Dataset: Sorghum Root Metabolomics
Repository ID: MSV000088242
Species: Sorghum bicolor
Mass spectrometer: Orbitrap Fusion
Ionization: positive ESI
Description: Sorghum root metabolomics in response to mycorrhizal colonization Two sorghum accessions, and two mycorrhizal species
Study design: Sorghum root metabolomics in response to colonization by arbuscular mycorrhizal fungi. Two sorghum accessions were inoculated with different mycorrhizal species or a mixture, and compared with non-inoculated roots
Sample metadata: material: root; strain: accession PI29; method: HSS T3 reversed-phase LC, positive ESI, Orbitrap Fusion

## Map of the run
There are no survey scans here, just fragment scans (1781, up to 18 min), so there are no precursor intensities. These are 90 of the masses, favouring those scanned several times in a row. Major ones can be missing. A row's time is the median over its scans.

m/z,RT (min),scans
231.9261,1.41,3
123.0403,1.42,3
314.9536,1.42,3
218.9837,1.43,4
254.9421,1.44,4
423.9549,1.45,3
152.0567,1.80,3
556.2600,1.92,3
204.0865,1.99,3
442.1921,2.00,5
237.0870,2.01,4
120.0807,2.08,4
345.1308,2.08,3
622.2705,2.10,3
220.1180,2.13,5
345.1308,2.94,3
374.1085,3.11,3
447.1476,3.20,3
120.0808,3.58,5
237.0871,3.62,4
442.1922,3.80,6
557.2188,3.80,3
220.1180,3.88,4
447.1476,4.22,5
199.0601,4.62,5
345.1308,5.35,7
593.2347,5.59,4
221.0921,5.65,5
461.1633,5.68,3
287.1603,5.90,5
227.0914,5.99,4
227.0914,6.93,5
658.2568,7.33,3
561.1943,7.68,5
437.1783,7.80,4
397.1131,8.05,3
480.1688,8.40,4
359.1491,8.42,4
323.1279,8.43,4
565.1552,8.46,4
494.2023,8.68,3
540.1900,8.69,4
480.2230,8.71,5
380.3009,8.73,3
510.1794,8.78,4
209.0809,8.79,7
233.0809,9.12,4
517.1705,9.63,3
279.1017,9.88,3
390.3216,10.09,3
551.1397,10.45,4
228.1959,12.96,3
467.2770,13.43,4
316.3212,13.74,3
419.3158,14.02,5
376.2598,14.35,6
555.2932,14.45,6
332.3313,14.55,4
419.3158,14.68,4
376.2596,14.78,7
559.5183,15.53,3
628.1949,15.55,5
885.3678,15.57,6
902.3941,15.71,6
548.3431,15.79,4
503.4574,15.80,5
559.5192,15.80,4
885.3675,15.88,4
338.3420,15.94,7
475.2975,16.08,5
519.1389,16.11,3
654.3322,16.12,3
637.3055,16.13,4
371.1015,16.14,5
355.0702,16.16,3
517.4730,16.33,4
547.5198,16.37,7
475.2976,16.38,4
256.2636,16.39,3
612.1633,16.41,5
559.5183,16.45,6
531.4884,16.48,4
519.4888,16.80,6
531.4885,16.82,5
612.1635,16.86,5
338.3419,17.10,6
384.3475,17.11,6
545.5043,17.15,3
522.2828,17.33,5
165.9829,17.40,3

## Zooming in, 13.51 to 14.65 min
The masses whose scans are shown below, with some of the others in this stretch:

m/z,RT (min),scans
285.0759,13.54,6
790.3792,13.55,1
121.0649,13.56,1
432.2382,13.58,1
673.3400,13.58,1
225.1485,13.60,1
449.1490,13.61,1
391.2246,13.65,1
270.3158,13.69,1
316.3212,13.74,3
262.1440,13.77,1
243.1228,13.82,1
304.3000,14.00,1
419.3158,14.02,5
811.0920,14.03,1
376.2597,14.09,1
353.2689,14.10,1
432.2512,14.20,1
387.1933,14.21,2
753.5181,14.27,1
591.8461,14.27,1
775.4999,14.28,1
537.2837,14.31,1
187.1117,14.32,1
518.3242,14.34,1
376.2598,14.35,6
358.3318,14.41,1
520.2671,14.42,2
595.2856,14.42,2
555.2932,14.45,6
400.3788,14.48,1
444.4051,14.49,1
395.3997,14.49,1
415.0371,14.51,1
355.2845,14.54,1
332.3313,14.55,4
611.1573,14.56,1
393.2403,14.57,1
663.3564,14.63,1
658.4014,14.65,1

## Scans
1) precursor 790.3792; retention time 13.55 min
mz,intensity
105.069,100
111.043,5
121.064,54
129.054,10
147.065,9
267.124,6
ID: Best ion formula, uncertain: C44H56NO12+. This ion alone may not settle the call.

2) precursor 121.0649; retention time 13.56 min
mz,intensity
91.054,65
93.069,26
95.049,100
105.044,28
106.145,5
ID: Composition C8H9O+; not identified further. May be an in-source fragment.

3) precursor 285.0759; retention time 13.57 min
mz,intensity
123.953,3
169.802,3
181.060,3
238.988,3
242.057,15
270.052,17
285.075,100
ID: Ion C16H13O5+, likely [M+H]+ of C16H12O5; structure open.
Structure candidates, most likely first: Genkwanin, COc1cc(O)c2c(=O)cc(-c3ccc(O)cc3)oc2c1 as [M+H]+ 0.20; Obtusifolin, COc1c(O)c(C)cc2c1C(=O)c1c(O)cccc1C2=O as [M+H]+ 0.05; 2-(3-hydroxy-4-methoxyphenyl)chromenylium-5,7-diol, COc1ccc(-c2ccc3c(O)cc(O)cc3[o+]2)cc1O as [M]+ 0.05; other 0.70

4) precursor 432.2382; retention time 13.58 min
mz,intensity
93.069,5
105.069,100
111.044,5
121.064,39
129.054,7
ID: Composition C24H34NO6+; not identified further.

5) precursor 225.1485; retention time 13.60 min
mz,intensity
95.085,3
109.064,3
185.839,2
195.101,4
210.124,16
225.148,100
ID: Composition C13H21O3+; not identified further.

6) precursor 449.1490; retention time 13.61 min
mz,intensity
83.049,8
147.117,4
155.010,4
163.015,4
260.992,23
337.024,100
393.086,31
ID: Losses from the precursor: C4H8 to 393.086. Ion C19H31O8P2+, likely [M+H]+ of C19H30O8P2; structure open.

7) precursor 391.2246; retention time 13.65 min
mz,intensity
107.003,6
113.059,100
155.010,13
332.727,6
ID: Best ion formula, uncertain: C19H36O6P+.

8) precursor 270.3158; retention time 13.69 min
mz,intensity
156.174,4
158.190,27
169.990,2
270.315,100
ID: Fragments: 158.190 C10H24N+, 156.174 C10H22N+. Composition C18H40N+; not identified further.

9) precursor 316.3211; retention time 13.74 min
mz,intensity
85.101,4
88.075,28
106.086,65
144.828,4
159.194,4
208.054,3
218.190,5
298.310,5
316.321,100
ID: Composition C19H42NO2+; not identified further.

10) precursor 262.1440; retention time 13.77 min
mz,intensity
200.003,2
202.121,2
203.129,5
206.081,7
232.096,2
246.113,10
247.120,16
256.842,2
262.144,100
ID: Ion C15H20NO3+, likely [M+H]+ of C15H19NO3; structure open.

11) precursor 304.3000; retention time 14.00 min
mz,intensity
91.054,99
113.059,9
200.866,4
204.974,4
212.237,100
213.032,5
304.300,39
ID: Fragment formulas: 212.237 C14H30N+, 91.054 C7H7+. [M]+ of C21H38N: Benzododecinium, CCCCCCCCCCCC[N+](C)(C)Cc1ccccc1, or an isomer much like it.

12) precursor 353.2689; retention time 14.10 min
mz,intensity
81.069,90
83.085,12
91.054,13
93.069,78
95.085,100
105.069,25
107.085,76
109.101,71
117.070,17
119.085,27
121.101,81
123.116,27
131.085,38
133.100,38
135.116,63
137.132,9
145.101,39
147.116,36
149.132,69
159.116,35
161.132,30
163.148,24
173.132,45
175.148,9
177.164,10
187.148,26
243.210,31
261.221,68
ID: Assigned product ions: 95.085 C7H11+, 81.069 C6H9+. [M+H]+ of MG 18:3, C21H36O4.

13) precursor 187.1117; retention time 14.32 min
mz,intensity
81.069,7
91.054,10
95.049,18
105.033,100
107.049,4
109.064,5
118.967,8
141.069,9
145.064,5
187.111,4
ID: Composition C13H15O+; not identified further.

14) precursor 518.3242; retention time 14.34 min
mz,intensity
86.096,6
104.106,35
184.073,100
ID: LPC 18:3, C26H48NO7P, [M+H]+; lysophosphatidylcholine by its class-specific fragments. Double-bond position and branching are not determined.

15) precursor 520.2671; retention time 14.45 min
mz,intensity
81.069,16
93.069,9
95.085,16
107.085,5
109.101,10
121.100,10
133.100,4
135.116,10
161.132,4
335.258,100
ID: Assigned product ions: 335.258 C21H35O3+, 81.069 C6H9+. Composition C24H43NO9P+; not identified further. Class: Glycerophospholipids.

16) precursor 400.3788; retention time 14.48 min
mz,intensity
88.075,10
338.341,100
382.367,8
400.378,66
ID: Ion C24H50NO3+, likely [M+H]+ of C24H49NO3; structure open.
Structure candidates for C24H49NO3 [M+H]+, most likely first: CCCCCCCCC=CCCCCCCCCN(CCO)CCOCCO 0.46; other 0.54

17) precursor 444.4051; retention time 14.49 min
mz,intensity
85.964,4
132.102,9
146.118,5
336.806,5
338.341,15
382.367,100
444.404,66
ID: Fragments: 382.367 C24H48NO2+, 338.341 C22H44NO+, 146.118 C7H16NO2+, 132.102 C6H14NO2+. Composition C26H54NO4+; not identified further.
Structure candidates for C26H53NO4 [M+H]+, most likely first: CCCCCCCCC=CCCCCCCCCN(CCOCCO)CCOCCO 0.17; other 0.83

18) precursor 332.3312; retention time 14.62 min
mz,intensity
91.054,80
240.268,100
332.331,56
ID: [M]+ of C23H42N: Benzyl-dimethyl-tetradecylammonium, CCCCCCCCCCCCCC[N+](C)(C)Cc1ccccc1, or an isomer much like it.

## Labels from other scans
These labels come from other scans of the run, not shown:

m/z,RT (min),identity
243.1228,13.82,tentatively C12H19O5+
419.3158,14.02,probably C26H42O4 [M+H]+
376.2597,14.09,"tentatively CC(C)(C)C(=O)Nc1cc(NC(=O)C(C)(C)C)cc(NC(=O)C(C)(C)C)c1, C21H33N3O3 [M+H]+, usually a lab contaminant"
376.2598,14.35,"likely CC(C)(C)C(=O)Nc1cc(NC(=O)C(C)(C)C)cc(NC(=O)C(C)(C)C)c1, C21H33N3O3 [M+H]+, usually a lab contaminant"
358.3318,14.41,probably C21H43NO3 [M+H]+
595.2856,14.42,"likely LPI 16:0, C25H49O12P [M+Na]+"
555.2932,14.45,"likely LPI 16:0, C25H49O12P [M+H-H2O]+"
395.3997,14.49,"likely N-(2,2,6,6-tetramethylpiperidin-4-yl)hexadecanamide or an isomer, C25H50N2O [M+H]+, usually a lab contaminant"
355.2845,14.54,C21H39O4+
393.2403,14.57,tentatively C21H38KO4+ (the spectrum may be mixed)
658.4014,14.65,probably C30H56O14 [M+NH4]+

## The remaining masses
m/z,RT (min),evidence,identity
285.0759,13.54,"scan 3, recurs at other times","probably C16H12O5 [M+H]+ (perhaps background, or a peak's tail)"
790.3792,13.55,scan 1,tentatively C44H56NO12+
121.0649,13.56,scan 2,C8H9O+
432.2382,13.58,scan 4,C24H34NO6+
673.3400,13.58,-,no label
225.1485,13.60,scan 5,C13H21O3+
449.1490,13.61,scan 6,probably C19H30O8P2 [M+H]+
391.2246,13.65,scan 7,tentatively C19H36O6P+
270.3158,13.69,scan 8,C18H40N+
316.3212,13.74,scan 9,C19H42NO2+
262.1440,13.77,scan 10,probably C15H19NO3 [M+H]+
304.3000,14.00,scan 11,"Benzododecinium or an isomer, C21H38N [M]+, usually a lab contaminant"
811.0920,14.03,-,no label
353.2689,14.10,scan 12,"MG 18:3, C21H36O4 [M+H]+"
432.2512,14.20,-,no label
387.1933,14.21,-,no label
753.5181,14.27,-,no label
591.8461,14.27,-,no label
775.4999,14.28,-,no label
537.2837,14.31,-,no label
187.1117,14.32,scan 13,C13H15O+
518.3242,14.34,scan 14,"LPC 18:3, C26H48NO7P [M+H]+"
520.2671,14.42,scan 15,C24H43NO9P+
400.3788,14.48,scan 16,probably C24H49NO3 [M+H]+
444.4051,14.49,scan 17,C26H54NO4+
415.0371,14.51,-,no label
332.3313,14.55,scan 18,"Benzyl-dimethyl-tetradecylammonium or an isomer, C23H42N [M]+, usually a lab contaminant"
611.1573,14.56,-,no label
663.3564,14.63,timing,probably [M+Na]+ of the molecule that gives 658.4014 (C30H56O14)

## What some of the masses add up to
- At 14.65 min, 2 masses probably come from one molecule, C30H56O14: 658.4014 [M+NH4]+ and 663.3564 [M+Na]+.